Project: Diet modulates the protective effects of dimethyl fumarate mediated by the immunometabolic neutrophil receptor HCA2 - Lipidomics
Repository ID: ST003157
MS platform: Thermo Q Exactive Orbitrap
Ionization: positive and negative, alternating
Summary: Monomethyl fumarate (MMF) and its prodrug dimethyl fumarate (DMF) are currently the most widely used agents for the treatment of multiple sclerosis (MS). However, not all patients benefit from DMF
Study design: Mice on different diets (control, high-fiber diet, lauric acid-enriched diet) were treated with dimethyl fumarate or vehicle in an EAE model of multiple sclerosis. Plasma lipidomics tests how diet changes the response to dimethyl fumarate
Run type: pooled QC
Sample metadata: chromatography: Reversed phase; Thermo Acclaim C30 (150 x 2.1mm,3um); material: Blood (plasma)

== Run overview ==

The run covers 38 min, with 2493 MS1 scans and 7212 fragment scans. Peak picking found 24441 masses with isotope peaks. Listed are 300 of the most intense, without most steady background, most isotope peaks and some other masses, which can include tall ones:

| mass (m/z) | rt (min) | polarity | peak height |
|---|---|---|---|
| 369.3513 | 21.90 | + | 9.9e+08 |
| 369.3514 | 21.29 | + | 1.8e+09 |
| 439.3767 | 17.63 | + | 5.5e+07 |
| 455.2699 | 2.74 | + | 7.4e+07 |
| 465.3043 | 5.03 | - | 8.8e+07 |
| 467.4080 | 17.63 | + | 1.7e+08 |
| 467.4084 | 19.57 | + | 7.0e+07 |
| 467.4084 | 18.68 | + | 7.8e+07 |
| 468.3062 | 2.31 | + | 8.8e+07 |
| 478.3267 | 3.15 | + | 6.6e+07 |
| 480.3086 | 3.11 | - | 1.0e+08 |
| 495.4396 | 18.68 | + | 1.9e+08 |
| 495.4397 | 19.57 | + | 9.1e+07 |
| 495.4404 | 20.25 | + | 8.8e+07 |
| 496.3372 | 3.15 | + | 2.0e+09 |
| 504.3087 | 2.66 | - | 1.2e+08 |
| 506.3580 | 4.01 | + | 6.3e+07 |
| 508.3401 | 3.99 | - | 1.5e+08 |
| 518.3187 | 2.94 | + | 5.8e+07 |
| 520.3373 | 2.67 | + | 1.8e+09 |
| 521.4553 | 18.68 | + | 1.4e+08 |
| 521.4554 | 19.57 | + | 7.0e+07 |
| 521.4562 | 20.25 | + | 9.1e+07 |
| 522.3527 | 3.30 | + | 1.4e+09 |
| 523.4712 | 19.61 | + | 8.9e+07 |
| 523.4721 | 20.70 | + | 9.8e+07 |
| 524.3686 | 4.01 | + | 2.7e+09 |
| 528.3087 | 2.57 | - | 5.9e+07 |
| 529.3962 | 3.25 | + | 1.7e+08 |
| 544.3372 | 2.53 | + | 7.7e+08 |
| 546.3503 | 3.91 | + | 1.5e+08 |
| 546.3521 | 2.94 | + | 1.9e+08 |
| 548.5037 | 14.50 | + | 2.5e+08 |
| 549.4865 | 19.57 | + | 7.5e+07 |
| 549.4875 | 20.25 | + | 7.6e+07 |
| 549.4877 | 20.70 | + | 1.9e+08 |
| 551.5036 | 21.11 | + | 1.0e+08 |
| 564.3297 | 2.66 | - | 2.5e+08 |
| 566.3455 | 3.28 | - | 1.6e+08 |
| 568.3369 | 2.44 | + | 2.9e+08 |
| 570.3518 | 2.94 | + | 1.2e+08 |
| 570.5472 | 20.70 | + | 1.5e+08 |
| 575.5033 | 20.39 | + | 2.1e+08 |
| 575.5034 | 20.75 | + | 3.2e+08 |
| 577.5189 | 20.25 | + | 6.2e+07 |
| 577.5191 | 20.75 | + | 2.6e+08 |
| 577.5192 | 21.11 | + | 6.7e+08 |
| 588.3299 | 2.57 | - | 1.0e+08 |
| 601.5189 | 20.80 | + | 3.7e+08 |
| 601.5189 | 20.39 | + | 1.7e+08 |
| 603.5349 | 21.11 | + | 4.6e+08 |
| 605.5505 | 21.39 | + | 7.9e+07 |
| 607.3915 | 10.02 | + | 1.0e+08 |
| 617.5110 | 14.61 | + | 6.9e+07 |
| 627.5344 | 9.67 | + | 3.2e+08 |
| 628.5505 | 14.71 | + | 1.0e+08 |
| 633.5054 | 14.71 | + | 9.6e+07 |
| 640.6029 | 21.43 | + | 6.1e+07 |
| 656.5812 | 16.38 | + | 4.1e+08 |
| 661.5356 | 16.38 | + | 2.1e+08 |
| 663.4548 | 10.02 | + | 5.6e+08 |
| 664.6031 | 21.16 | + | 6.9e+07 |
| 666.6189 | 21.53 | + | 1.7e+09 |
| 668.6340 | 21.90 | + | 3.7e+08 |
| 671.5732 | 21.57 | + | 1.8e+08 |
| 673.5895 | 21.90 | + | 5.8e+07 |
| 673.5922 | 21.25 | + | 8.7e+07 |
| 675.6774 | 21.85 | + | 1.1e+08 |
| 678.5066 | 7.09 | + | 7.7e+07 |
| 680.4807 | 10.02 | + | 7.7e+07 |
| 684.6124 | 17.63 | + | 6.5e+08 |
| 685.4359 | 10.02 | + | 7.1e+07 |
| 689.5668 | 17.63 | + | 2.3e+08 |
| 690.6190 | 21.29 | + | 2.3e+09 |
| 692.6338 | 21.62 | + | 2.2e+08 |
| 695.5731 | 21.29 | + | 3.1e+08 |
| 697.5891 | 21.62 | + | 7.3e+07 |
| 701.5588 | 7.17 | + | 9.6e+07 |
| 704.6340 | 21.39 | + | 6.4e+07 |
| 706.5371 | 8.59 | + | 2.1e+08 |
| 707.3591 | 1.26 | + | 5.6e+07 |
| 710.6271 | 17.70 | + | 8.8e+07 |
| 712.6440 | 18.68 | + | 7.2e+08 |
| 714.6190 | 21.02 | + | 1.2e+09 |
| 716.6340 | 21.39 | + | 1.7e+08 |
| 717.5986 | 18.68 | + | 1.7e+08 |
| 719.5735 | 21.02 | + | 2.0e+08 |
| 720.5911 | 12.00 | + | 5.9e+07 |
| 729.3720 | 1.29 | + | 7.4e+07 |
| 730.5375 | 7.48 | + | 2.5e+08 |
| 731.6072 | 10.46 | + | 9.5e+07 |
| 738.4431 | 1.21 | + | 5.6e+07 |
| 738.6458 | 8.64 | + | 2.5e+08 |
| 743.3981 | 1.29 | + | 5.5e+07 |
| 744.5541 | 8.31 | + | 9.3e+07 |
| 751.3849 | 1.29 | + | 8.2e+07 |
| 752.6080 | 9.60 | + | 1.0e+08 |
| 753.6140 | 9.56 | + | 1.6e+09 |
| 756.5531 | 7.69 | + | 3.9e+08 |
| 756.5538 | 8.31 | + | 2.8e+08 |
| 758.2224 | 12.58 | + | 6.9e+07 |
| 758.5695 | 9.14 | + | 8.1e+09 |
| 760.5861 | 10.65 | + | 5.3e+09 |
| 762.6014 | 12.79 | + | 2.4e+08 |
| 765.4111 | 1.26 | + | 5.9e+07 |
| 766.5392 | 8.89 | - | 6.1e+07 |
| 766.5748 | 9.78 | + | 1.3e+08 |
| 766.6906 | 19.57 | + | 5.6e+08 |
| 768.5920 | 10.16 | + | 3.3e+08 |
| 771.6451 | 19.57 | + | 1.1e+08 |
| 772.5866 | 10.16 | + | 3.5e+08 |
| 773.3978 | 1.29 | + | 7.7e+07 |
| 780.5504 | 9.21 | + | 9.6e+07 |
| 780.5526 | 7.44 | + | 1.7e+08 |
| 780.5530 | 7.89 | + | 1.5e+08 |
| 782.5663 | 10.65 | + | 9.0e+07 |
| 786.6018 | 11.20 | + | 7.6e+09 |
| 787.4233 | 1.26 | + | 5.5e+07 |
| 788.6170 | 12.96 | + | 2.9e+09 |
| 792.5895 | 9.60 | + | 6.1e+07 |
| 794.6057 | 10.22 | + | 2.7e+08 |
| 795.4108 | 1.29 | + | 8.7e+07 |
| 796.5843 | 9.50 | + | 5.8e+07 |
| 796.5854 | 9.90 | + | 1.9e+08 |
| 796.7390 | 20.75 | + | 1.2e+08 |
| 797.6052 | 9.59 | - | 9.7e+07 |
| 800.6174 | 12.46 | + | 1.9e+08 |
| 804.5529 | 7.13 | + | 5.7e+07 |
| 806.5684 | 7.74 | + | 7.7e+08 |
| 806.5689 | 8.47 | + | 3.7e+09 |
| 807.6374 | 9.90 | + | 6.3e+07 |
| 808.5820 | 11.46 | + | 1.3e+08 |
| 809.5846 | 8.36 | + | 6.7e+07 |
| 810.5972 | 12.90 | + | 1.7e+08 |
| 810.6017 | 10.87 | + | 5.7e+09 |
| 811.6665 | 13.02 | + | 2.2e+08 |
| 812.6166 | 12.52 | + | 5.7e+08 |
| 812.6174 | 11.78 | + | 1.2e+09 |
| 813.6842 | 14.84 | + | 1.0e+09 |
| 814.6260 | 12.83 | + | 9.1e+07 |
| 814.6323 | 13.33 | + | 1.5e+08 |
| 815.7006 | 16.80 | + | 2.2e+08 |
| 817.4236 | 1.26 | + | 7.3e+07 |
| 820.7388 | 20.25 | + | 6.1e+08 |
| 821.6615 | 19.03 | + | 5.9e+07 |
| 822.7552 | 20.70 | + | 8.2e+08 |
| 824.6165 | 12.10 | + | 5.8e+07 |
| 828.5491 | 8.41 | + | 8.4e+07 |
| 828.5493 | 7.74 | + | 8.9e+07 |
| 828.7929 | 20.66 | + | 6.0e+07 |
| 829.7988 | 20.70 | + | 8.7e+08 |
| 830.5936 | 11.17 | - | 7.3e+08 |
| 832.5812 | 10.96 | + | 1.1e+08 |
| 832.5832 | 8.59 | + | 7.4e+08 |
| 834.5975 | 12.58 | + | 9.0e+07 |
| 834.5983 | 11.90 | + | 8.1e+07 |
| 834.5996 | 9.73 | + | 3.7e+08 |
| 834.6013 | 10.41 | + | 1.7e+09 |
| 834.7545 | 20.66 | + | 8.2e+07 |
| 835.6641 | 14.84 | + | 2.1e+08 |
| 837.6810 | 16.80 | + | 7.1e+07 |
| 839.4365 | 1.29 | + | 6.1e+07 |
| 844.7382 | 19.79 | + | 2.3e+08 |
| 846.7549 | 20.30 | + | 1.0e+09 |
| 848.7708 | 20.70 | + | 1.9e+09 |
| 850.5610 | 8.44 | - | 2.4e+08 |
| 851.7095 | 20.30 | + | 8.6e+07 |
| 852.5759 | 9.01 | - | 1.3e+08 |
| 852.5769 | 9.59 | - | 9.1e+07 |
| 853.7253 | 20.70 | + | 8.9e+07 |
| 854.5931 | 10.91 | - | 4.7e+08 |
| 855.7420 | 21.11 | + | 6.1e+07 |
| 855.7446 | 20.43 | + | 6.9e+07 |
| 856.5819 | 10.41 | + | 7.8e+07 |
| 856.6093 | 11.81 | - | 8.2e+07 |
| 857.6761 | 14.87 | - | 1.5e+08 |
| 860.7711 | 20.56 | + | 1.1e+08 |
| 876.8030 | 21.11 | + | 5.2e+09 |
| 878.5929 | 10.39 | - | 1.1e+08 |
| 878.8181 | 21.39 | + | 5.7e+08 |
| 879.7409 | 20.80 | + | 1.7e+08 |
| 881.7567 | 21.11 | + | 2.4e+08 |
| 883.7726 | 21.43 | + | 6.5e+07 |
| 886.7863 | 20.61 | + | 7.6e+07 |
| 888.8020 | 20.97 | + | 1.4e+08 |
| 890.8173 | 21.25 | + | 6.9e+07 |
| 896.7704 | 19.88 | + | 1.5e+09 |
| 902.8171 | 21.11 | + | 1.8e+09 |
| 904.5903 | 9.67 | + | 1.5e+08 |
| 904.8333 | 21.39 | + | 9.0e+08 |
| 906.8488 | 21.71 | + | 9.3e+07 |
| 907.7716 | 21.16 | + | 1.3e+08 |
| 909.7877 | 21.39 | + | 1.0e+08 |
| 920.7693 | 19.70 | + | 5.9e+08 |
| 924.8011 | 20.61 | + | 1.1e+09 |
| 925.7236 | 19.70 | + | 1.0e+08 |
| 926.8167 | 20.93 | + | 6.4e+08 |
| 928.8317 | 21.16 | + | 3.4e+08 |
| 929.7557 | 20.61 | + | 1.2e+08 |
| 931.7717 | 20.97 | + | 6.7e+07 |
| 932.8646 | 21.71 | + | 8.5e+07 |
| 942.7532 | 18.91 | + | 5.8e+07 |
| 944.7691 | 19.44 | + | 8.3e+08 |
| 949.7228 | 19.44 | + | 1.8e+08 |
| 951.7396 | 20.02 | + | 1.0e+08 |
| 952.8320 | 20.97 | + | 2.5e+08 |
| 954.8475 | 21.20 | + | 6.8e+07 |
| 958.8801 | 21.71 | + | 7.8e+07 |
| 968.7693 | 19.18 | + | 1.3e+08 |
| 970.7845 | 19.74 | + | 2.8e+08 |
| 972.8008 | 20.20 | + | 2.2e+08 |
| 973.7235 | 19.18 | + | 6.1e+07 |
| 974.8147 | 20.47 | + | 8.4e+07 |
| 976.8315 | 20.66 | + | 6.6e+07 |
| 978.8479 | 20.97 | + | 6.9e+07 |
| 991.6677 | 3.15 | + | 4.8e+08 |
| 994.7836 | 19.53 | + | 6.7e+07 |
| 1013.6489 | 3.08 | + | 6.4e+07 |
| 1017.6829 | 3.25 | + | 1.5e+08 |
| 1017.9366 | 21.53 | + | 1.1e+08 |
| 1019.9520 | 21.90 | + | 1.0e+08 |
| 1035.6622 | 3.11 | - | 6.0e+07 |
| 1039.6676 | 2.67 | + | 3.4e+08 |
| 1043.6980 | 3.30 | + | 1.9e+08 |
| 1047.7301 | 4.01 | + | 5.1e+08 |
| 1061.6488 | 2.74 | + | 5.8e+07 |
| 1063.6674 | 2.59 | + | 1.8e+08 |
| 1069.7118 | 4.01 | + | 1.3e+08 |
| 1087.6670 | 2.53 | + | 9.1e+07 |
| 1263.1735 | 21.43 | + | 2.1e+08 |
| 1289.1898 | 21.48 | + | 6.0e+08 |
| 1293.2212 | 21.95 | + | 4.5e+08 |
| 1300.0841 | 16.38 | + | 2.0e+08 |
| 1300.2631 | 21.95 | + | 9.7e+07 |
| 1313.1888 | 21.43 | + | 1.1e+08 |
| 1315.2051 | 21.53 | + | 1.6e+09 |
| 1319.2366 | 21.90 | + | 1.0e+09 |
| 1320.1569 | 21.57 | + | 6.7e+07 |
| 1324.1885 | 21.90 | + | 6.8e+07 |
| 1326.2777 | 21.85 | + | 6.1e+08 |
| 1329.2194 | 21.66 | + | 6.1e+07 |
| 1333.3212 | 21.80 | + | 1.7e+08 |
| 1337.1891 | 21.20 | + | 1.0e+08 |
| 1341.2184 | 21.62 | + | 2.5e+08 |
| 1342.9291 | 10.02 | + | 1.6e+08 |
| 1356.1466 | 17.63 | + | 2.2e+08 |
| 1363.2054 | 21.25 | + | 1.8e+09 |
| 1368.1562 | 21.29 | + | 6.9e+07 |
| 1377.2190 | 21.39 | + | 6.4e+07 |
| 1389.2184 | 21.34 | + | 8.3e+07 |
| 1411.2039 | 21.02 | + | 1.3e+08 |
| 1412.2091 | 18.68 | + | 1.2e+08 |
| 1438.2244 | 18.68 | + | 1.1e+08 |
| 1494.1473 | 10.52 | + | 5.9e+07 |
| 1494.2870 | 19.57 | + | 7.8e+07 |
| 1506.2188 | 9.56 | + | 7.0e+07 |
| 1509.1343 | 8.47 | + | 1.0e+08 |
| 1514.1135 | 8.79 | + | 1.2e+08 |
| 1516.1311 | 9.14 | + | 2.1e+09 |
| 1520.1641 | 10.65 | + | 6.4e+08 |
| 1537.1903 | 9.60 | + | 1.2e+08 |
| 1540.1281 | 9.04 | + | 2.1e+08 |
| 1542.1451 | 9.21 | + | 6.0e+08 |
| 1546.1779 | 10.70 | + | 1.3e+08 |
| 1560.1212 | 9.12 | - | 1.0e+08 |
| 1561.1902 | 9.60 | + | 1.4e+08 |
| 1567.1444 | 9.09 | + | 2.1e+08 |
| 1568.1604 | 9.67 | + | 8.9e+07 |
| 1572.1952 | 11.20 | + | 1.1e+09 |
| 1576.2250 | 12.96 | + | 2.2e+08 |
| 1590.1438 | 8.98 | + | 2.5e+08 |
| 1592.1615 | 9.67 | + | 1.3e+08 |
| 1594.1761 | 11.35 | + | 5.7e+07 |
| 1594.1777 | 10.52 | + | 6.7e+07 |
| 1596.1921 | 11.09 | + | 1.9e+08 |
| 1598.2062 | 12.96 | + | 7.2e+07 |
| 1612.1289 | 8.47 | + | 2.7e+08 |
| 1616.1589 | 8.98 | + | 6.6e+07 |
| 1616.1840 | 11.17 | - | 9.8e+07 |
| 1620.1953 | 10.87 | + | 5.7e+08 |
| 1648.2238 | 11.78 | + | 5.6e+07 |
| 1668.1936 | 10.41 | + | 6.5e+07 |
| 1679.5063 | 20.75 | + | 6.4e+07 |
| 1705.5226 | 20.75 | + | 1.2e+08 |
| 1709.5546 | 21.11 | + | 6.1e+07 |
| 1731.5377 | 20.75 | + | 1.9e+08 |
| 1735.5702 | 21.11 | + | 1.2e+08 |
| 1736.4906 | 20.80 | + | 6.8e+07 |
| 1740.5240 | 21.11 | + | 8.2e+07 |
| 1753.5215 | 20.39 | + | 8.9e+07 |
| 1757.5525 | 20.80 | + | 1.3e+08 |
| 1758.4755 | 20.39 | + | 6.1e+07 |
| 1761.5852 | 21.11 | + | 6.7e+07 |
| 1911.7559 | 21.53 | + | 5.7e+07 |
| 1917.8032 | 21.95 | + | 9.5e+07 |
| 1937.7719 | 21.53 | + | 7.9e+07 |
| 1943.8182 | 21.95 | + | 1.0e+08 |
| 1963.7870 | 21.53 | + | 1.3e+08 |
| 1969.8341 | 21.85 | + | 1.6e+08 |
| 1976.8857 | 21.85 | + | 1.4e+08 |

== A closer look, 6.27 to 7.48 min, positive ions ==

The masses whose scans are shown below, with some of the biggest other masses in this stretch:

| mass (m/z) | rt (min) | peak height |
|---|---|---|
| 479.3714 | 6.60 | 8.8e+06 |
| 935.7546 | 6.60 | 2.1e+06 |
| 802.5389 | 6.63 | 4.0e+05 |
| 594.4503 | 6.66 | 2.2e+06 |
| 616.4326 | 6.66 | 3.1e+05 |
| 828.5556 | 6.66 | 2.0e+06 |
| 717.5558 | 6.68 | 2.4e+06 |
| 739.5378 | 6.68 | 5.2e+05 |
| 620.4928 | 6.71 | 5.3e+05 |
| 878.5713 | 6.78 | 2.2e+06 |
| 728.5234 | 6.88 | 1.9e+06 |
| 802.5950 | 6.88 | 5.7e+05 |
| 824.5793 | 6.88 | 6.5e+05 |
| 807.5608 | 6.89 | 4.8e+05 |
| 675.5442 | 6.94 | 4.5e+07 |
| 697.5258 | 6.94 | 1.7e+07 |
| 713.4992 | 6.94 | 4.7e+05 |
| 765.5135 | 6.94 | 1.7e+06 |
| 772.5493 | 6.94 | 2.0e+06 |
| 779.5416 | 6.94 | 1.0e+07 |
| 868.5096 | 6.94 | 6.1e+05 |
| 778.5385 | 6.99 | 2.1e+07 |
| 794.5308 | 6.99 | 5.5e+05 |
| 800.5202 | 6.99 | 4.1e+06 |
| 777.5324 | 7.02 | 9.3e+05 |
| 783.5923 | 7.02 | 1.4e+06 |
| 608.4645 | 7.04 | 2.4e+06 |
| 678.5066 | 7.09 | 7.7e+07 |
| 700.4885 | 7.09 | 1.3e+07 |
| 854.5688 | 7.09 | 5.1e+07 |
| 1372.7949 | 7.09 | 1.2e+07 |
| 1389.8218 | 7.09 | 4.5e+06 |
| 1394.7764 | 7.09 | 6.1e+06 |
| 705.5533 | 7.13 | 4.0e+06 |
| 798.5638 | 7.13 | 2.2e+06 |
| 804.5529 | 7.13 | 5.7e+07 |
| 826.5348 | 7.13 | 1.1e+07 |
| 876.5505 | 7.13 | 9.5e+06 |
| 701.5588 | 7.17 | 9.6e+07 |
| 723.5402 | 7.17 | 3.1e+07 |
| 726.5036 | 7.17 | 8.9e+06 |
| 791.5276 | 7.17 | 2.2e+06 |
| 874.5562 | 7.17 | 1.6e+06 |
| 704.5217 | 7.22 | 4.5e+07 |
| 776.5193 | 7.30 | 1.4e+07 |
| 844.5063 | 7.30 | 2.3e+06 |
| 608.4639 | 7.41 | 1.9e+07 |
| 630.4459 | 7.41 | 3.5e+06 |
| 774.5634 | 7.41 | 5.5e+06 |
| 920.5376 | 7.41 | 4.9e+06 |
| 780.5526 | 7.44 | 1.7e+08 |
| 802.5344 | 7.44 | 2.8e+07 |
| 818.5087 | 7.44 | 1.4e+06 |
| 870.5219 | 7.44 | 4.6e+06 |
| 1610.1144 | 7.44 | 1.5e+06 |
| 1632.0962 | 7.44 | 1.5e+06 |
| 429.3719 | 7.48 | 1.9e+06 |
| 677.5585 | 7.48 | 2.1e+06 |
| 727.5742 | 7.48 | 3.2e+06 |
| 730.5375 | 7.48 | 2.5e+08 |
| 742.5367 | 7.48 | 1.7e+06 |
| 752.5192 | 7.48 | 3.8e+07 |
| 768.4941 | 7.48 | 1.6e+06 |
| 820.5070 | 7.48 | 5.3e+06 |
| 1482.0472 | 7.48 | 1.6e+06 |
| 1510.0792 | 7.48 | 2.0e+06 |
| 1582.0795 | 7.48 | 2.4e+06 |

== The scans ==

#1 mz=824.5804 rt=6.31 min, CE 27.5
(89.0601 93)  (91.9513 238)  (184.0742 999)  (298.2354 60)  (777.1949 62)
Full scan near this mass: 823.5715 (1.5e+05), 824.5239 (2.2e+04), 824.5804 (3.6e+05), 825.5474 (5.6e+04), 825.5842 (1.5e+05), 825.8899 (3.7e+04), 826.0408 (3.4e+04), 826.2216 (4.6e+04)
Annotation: Ion C46H83NO9P+, likely [M+H]+ of C46H82NO9P; structure open. (p = 0.72).
Peaks: m/z 184.0742 C5H15NO4P+

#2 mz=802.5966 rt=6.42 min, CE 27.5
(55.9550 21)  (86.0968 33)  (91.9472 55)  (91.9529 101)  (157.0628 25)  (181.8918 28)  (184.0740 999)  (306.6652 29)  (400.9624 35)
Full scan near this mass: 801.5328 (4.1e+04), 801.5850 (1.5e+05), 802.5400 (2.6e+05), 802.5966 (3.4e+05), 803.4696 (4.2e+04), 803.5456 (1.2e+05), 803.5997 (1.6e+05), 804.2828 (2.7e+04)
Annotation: Likely the lipid PC 36:2;O (C44H84NO9P, [M+H]+). This scan alone may not settle the call. (p = 0.87).
Peaks: m/z 184.0740 C5H15NO4P+

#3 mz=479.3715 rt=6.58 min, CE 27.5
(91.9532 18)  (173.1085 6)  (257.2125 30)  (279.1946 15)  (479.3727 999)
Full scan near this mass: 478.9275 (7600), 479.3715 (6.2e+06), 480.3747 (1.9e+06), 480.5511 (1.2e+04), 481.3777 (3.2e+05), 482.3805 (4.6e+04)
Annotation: Ion formula probably C27H52NaO5+.
Peaks: m/z 257.2125 C15H29O3+ | m/z 279.1946 C15H28NaO3+ | m/z 479.3727 C27H52NaO5+ precursor

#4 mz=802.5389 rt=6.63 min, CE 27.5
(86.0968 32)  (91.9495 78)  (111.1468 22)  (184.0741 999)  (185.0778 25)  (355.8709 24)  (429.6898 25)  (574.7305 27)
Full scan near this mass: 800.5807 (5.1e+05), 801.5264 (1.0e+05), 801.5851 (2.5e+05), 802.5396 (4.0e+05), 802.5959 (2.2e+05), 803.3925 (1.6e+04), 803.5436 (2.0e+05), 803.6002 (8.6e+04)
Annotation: Ion formula probably C44H78NNaO8P+. (p = 0.87) Class: Glycerophospholipids.

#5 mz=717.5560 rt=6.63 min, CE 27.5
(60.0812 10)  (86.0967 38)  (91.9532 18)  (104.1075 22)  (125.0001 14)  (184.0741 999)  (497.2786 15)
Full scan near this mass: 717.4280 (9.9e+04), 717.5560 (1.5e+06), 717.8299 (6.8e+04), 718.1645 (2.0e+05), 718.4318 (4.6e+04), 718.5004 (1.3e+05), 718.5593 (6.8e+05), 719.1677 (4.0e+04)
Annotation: Ion C39H78N2O7P+, likely [M+H]+ of C39H77N2O7P; structure open. (p = 0.89).
Peaks: m/z 184.0741 C5H15NO4P+

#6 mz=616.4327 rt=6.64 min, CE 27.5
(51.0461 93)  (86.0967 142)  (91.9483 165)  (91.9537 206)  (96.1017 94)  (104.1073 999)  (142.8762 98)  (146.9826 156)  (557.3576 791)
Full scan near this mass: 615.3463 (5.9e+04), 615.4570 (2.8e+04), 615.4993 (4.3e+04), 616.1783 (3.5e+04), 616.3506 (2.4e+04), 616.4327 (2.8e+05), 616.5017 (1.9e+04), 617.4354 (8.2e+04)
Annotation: Ion formula probably C31H64NNaO7P+. (p = 0.64).
Peaks: m/z 86.0967 C5H12N+ | m/z 104.1073 C5H14NO+ | m/z 146.9826 C2H5NaO4P+ | m/z 557.3576 C28H55NaO7P+ (C3H9N lost)

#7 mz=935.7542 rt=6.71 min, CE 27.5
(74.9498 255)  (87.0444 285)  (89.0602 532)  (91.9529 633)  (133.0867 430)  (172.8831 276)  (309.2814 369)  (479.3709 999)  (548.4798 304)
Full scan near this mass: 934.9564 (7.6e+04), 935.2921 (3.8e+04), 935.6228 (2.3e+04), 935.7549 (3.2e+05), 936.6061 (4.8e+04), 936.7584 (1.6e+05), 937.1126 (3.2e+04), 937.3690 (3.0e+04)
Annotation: Ion formula probably C54H104NaO10+. This ion alone may not settle the call. (p = 0.65).
Peaks: m/z 87.0444 C4H7O2+ | m/z 309.2814 C20H37O2+

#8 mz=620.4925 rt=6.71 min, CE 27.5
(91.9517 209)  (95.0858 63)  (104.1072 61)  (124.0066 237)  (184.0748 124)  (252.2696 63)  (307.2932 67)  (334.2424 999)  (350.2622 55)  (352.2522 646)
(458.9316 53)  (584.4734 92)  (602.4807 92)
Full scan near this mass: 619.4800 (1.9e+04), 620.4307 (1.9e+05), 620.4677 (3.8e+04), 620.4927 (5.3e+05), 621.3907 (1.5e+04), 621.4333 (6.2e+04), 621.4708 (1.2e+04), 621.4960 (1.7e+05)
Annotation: Ion C34H70NO6S+, likely [M+H]+ of C34H69NO6S; structure open. (p = 0.94).
Peaks: m/z 95.0858 C7H11+ | m/z 104.1072 C5H14NO+ | m/z 124.0066 C2H6NO3S+ | m/z 252.2696 C17H34N+ | m/z 334.2424 C17H36NO3S+ | m/z 352.2522 C17H38NO4S+ | m/z 584.4734 C34H66NO4S+ (2 H2O lost) | m/z 602.4807 C34H68NO5S+ (H2O lost)

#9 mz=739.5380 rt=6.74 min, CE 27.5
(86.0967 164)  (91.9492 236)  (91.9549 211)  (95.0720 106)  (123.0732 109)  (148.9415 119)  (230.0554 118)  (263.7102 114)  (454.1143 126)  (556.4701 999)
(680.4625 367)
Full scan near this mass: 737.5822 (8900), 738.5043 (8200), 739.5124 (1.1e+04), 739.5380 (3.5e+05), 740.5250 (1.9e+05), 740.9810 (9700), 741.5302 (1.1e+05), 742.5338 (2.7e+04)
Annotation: Comes out with scan 5, and the two masses fit one molecule, C39H77N2O7P, as [M+H]+ there and [M+Na]+ here. Likely the lipid SM 34:2;O3 (C39H77N2O7P, [M+Na]+). (p = 0.76).
Peaks: m/z 86.0967 C5H12N+ | m/z 230.0554 C7H14NNaO4P+ | m/z 680.4625 C36H68NNaO7P+ (C3H9N lost)

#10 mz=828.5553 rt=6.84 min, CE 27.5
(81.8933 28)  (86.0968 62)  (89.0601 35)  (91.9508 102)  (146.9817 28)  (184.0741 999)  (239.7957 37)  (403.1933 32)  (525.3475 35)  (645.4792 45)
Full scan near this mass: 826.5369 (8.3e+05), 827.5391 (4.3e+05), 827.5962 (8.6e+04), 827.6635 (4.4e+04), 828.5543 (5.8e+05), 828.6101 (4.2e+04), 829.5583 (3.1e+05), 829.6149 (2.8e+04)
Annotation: Likely the lipid PC 40:9 (C48H78NO8P, [M+H]+). This scan alone may not settle the call. (p = 0.82).
Peaks: m/z 86.0968 C5H12N+ | m/z 184.0741 C5H15NO4P+

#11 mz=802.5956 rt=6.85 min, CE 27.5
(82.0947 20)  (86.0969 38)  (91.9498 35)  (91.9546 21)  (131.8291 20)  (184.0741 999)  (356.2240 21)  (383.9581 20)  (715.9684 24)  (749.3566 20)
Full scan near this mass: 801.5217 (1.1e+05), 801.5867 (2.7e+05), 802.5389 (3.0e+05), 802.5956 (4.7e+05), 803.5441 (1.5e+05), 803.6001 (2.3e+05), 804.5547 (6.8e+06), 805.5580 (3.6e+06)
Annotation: Likely the lipid PC 36:2;O (C44H84NO9P, [M+H]+). This scan alone may not settle the call. (p = 0.87).
Peaks: m/z 184.0741 C5H15NO4P+

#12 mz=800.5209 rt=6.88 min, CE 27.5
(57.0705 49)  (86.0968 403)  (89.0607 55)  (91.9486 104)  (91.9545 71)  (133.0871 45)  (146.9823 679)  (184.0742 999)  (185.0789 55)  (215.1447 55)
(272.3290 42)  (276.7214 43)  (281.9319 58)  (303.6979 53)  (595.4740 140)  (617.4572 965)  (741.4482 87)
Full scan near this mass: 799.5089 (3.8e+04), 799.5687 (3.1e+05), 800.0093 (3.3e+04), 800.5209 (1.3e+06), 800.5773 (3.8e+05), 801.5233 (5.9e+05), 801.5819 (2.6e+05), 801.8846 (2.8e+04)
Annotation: Ion formula probably C44H76NNaO8P+. (p = 0.81).
Peaks: m/z 57.0705 C4H9+ | m/z 86.0968 C5H12N+ | m/z 146.9823 C2H5NaO4P+ | m/z 215.1447 C15H19O+ | m/z 741.4482 C41H67NaO8P+ (C3H9N lost)

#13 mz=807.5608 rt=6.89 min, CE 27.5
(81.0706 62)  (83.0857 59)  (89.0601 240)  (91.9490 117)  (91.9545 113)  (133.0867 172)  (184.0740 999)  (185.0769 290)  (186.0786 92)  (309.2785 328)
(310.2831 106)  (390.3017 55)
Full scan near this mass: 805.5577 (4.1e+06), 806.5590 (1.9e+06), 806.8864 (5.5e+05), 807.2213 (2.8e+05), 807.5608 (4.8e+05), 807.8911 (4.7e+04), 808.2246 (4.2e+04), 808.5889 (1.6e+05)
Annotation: Ion formula probably C45H80N2O8P+. This ion alone may not settle the call. (p = 0.61).
Peaks: m/z 81.0706 C6H9+ | m/z 83.0857 C6H11+ | m/z 184.0740 C5H15NO4P+ | m/z 309.2785 C20H37O2+ | m/z 390.3017 C24H40NO3+

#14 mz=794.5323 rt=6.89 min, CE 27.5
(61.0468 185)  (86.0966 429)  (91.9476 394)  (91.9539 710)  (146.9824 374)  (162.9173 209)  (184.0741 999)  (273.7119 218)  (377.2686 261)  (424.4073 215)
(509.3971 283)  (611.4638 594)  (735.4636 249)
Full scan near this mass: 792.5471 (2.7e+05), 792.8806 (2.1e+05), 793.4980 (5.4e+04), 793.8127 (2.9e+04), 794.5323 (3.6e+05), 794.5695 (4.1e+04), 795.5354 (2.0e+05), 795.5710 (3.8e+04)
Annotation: Ion formula probably C42H78NNaO9P+. (p = 0.66).
Peaks: m/z 86.0966 C5H12N+ | m/z 146.9824 C2H5NaO4P+ | m/z 735.4636 C39H69NaO9P+ (C3H9N lost)

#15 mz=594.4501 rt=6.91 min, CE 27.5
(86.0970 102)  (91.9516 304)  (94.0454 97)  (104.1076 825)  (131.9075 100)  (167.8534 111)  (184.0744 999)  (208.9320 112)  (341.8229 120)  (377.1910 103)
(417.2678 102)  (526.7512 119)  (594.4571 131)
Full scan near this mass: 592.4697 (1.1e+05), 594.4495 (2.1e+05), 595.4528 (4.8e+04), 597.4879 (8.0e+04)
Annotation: Fragments are those of a lysophosphatidylcholine. Mass fits LPC 23:0, C31H64NO7P, as [M+H]+. Branching and the place of the chain on the backbone are not determined.
Peaks: m/z 86.0970 C5H12N+ | m/z 104.1076 C5H14NO+ | m/z 184.0744 C5H15NO4P+ | m/z 594.4571 C31H65NO7P+ precursor

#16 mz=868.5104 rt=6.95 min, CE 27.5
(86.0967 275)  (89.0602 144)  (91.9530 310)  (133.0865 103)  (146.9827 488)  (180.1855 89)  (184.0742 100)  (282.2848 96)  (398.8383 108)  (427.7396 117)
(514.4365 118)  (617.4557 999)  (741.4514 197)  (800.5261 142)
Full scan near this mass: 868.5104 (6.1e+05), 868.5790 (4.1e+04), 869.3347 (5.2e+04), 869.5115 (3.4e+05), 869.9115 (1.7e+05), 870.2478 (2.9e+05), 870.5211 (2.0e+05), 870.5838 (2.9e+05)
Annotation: Fragments with one fitting formula: 89.0602 C4H9O2+, 86.0967 C5H12N+.

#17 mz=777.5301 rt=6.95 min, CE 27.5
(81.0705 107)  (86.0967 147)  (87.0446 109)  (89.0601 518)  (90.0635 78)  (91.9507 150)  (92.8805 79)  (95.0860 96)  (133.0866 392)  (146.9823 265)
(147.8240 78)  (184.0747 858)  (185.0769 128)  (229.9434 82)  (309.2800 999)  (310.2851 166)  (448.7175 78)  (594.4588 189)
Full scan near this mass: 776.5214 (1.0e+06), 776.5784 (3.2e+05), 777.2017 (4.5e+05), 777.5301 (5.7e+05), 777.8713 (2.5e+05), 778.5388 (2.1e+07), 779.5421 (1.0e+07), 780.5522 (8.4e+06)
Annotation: Fragments with one fitting formula: 95.0860 C7H11+, 89.0601 C4H9O2+, 87.0446 C4H7O2+, 86.0967 C5H12N+, 81.0705 C6H9+. The spectrum may be mixed.

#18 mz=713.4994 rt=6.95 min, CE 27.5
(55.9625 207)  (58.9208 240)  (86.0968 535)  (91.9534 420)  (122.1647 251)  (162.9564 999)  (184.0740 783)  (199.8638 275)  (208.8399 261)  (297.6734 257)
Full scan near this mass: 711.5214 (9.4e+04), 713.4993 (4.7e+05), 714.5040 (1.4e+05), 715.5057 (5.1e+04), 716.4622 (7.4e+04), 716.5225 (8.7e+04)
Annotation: Ion formula probably C37H75KN2O6P+. This ion alone may not settle the call. (p = 0.80).
Peaks: m/z 86.0968 C5H12N+ | m/z 162.9564 C2H5KO4P+

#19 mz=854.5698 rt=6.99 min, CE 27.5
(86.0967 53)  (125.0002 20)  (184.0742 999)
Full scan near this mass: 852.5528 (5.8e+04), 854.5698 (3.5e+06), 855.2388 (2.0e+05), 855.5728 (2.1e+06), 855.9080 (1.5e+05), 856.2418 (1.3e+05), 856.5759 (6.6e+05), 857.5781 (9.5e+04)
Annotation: [M+H]+ of PC 42:10, C50H80NO8P. (p = 0.98).
Peaks: m/z 86.0967 C5H12N+ | m/z 184.0742 C5H15NO4P+

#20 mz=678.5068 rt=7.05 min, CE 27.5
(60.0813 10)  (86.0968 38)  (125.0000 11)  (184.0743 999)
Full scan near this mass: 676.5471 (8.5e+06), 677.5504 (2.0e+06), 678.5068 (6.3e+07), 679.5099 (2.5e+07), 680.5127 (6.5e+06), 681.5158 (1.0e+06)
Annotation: Ion C36H73NO8P+, likely [M+H]+ of C36H72NO8P; structure open. (p = 1.00). Class: Glycerophospholipids.
Peaks: m/z 184.0743 C5H15NO4P+

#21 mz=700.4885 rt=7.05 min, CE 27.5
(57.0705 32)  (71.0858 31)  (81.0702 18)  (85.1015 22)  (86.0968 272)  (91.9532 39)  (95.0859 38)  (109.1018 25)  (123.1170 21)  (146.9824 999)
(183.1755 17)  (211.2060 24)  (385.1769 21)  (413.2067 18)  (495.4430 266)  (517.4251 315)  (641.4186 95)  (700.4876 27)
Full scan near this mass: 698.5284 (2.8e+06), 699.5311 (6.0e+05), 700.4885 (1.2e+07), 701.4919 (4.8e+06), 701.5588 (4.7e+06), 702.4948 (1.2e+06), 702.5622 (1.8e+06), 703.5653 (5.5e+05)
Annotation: Appears at about the same time as scan 20, and together they fit one molecule, C36H72NO8P, as [M+H]+ there and [M+Na]+ here. PC 28:0, C36H72NO8P, [M+Na]+ (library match). Only the total of carbons and double bonds is known.
Peaks: m/z 57.0705 C4H9+ | m/z 71.0858 C5H11+ | m/z 81.0702 C6H9+ | m/z 85.1015 C6H13+ | m/z 86.0968 C5H12N+ | m/z 95.0859 C7H11+ | m/z 109.1018 C8H13+ | m/z 123.1170 C9H15+ | m/z 146.9824 C2H5NaO4P+ | m/z 211.2060 C14H27O+ | m/z 413.2067 C19H35NaO6P+ | m/z 700.4876 C36H72NNaO8P+ precursor

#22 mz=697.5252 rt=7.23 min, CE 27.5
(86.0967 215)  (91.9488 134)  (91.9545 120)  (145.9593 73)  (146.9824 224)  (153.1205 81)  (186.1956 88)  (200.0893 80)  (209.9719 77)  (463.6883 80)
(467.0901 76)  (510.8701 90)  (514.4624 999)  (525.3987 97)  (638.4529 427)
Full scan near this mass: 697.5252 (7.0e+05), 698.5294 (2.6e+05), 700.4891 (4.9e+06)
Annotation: This mass peaks at the same time as that of scan 18, and the two masses fit one molecule, C37H75N2O6P, as [M+K]+ there and [M+Na]+ here. [M+Na]+ of SM 32:1;O2, C37H75N2O6P. (p = 0.96).
Peaks: m/z 86.0967 C5H12N+ | m/z 146.9824 C2H5NaO4P+ | m/z 638.4529 C34H66NNaO6P+ (C3H9N lost)

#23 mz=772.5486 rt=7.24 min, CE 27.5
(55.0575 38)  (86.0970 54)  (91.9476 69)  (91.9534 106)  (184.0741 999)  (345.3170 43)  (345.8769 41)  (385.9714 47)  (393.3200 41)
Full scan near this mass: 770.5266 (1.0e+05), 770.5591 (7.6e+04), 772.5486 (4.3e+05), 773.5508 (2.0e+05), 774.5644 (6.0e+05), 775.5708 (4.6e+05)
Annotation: Likely the lipid PC 34:3;O (C42H78NO9P, [M+H]+). This scan alone may not settle the call. (p = 0.75).
Peaks: m/z 86.0970 C5H12N+ | m/z 184.0741 C5H15NO4P+ | m/z 345.3170 C24H41O+ | m/z 393.3200 C21H45O6+

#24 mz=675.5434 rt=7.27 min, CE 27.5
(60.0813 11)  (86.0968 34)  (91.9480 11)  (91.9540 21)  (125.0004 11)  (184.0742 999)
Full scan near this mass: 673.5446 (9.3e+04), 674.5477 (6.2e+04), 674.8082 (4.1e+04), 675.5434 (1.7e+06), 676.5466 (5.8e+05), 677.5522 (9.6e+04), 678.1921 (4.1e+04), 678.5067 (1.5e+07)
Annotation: Appears at about the same time as scan 22, and the two masses fit one molecule, C37H75N2O6P, as [M+Na]+ there and [M+H]+ here. [M+H]+ of SM 32:1;O2, C37H75N2O6P (rule-based lipid annotation). Sum composition; the individual chains are not resolved.
Peaks: m/z 184.0742 C5H15NO4P+

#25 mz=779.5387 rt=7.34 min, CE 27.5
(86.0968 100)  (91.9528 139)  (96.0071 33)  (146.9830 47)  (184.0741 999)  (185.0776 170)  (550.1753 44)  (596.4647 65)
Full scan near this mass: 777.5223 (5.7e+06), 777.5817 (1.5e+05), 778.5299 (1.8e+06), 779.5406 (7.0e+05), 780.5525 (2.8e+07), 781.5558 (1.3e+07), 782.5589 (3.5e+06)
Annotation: [M+H]+ of PC 36:6, C44H76NO8P. The selected precursor is its M+1 isotope peak. (p = 0.90)

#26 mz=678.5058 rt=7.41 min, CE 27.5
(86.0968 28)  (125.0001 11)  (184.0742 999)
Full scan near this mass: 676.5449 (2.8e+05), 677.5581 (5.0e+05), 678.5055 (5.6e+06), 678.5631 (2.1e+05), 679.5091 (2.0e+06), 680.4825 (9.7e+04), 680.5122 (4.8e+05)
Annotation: This mass peaks at the same time as that of scan 21, and together they fit one molecule, C36H72NO8P, as [M+Na]+ there and [M+H]+ here. That would make the ion C36H73NO8P+.
Peaks: m/z 184.0742 C5H15NO4P+

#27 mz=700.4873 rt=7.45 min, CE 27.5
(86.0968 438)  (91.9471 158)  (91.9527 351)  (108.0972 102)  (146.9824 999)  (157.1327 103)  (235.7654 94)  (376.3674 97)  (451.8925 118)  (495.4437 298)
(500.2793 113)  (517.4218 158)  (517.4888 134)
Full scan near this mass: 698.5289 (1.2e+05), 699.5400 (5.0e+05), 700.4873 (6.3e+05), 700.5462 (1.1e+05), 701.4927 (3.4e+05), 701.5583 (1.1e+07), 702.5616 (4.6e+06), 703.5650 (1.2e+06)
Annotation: This mass peaks at the same time as that of scan 20, and the two masses fit one molecule, C36H72NO8P, as [M+H]+ there and [M+Na]+ here. Likely the lipid PC 28:0 (C36H72NO8P, [M+Na]+). (p = 0.72).
Peaks: m/z 86.0968 C5H12N+ | m/z 146.9824 C2H5NaO4P+ | m/z 500.2793 C23H44NNaO7P+

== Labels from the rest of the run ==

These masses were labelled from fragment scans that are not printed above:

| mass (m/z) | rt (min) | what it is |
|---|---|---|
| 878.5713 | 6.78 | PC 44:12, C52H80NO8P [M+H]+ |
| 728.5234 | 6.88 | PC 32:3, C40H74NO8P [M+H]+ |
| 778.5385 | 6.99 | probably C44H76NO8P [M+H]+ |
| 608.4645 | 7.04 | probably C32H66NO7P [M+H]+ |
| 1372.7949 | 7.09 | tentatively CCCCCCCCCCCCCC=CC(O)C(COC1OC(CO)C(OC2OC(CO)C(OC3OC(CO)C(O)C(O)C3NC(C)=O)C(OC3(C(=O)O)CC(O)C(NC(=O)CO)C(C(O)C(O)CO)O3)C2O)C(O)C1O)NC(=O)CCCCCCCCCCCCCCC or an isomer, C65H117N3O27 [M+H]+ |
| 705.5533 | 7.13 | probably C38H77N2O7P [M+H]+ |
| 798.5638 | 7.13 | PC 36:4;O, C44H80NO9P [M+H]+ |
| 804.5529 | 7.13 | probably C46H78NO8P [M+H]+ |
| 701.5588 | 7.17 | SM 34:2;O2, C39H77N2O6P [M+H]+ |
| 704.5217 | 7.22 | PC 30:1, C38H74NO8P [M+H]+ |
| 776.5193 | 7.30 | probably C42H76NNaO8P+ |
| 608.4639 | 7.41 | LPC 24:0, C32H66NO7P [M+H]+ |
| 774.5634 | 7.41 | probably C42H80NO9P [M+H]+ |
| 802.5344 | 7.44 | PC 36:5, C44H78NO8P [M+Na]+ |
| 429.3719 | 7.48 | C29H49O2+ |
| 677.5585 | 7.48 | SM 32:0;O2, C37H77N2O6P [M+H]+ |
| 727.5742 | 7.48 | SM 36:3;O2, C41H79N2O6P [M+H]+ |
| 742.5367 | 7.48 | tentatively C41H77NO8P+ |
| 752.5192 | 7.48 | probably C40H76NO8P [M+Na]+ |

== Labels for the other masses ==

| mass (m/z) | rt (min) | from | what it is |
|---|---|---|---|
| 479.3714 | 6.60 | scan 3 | tentatively C27H52NaO5+ |
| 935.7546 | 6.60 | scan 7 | tentatively C54H104NaO10+ |
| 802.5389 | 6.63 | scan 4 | tentatively C44H78NNaO8P+ |
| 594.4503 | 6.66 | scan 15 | LPC 23:0, C31H64NO7P [M+H]+ |
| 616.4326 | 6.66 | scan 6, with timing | probably [M+Na]+ of the molecule that gives 594.4503 (LPC 23:0) |
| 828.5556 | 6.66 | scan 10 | likely PC 40:9, C48H78NO8P [M+H]+ |
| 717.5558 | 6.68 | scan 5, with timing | probably [M+H]+ of the molecule that gives 739.5378 (likely SM 34:2;O3) |
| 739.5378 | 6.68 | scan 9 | likely SM 34:2;O3, C39H77N2O7P [M+Na]+ |
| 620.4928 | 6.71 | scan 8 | probably C34H69NO6S [M+H]+ |
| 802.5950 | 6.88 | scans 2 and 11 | likely PC 36:2;O, C44H84NO9P [M+H]+ |
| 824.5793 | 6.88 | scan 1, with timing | probably C46H82NO9P [M+H]+, though it may just be [M+Na]+ of the molecule that gives 802.5950 (likely PC 36:2;O) |
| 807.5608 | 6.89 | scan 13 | tentatively C45H80N2O8P+ |
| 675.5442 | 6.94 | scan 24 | SM 32:1;O2, C37H75N2O6P [M+H]+ |
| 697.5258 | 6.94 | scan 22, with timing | probably [M+Na]+ of the molecule that gives 675.5442 (SM 32:1;O2) |
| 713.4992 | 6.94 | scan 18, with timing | probably [M+K]+ of the molecule that gives 675.5442 (SM 32:1;O2) |
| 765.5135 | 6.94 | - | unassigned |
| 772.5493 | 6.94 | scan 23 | likely PC 34:3;O, C42H78NO9P [M+H]+ |
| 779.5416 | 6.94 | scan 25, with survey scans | probably an isotope peak of 778.5385 |
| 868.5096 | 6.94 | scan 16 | unassigned |
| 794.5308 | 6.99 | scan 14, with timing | probably [M+Na]+ of the molecule that gives 772.5493 (likely PC 34:3;O) |
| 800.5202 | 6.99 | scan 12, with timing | probably [M+Na]+ of the molecule that gives 778.5385 (C44H76NO8P) |
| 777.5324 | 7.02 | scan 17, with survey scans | probably an isotope peak of 777.2010 |
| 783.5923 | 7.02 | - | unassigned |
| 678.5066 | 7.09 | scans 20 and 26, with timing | probably [M+H]+ of the molecule that gives 700.4885 (putatively PC 28:0) |
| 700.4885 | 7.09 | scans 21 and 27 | putatively PC 28:0, C36H72NO8P [M+Na]+ |
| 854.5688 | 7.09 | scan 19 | PC 42:10, C50H80NO8P [M+H]+ |
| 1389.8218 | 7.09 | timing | probably [M+NH4]+ of the molecule that gives 1372.7949 (C65H117N3O27) |
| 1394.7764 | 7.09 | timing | probably [M+Na]+ of the molecule that gives 1372.7949 (C65H117N3O27) |
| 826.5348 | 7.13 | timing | probably [M+Na]+ of the molecule that gives 804.5529 (C46H78NO8P) |
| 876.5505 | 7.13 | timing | probably [M+Na]+ of the molecule that gives 854.5688 (PC 42:10) |
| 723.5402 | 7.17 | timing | probably [M+Na]+ of the molecule that gives 701.5588 (SM 34:2;O2) |
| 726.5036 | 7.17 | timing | probably [M+Na]+ of the molecule that gives 704.5217 (PC 30:1) |
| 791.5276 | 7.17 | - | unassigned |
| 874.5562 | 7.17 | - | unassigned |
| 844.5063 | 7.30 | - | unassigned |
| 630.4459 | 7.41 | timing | probably [M+Na]+ of the molecule that gives 608.4639 (LPC 24:0) |
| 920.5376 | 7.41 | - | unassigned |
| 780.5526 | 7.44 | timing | probably [M+H]+ of the molecule that gives 802.5344 (PC 36:5) |
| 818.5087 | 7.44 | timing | probably [M+K]+ of the molecule that gives 802.5344 (PC 36:5) |
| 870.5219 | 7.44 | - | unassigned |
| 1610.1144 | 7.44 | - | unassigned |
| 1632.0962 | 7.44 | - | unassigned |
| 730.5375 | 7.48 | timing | probably [M+H]+ of the molecule that gives 752.5192 (C40H76NO8P) |
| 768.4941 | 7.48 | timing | probably [M+K]+ of the molecule that gives 752.5192 (C40H76NO8P) |
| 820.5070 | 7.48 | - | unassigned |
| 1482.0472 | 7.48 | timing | probably [2M+Na]+ of the molecule that gives 752.5192 (C40H76NO8P) |
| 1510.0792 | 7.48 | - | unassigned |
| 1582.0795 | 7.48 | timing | probably [2M+Na]+ of the molecule that gives 802.5344 (PC 36:5) |

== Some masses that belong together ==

- At 6.66 min, 2 masses probably come from one molecule, LPC 23:0 (C31H64NO7P): 594.4503 [M+H]+ and 616.4326 [M+Na]+.
- At 6.68 min, 2 masses probably come from one molecule, likely SM 34:2;O3 (C39H77N2O7P): 739.5378 [M+Na]+ and 717.5558 [M+H]+.
- At 6.94 min, 3 masses probably come from one molecule, SM 32:1;O2 (C37H75N2O6P): 675.5442 [M+H]+, 697.5258 [M+Na]+ and 713.4992 [M+K]+.
- At 6.94 min, 2 masses probably come from one molecule, likely PC 34:3;O (C42H78NO9P): 772.5493 [M+H]+ and 794.5308 [M+Na]+.
- At 6.99 min, 2 masses probably come from one molecule, C44H76NO8P: 778.5385 [M+H]+ and 800.5202 [M+Na]+.
- At 7.09 min, 2 masses probably come from one molecule, PC 42:10 (C50H80NO8P): 854.5688 [M+H]+ and 876.5505 [M+Na]+.
- At 7.09 min, 2 masses probably come from one molecule, putatively PC 28:0 (C36H72NO8P): 700.4885 [M+Na]+ and 678.5066 [M+H]+.
- At 7.09 min, 3 masses probably come from one molecule, tentatively CCCCCCCCCCCCCC=CC(O)C(COC1OC(CO)C(OC2OC(CO)C(OC3OC(CO)C(O)C(O)C3NC(C)=O)C(OC3(C(=O)O)CC(O)C(NC(=O)CO)C(C(O)C(O)CO)O3)C2O)C(O)C1O)NC(=O)CCCCCCCCCCCCCCC or an isomer (C65H117N3O27): 1372.7949 [M+H]+, 1394.7764 [M+Na]+ and 1389.8218 [M+NH4]+.
- At 7.13 min, 2 masses probably come from one molecule, C46H78NO8P: 804.5529 [M+H]+ and 826.5348 [M+Na]+.
- At 7.17 min, 2 masses probably come from one molecule, SM 34:2;O2 (C39H77N2O6P): 701.5588 [M+H]+ and 723.5402 [M+Na]+.
- At 7.22 min, 2 masses probably come from one molecule, PC 30:1 (C38H74NO8P): 704.5217 [M+H]+ and 726.5036 [M+Na]+.
- At 7.41 min, 2 masses probably come from one molecule, LPC 24:0 (C32H66NO7P): 608.4639 [M+H]+ and 630.4459 [M+Na]+.
- At 7.44 min, 4 masses probably come from one molecule, PC 36:5 (C44H78NO8P): 802.5344 [M+Na]+, 780.5526 [M+H]+, 818.5087 [M+K]+ and 1582.0795 [2M+Na]+.
- At 7.48 min, 4 masses probably come from one molecule, C40H76NO8P: 752.5192 [M+Na]+, 730.5375 [M+H]+, 768.4941 [M+K]+ and 1482.0472 [2M+Na]+.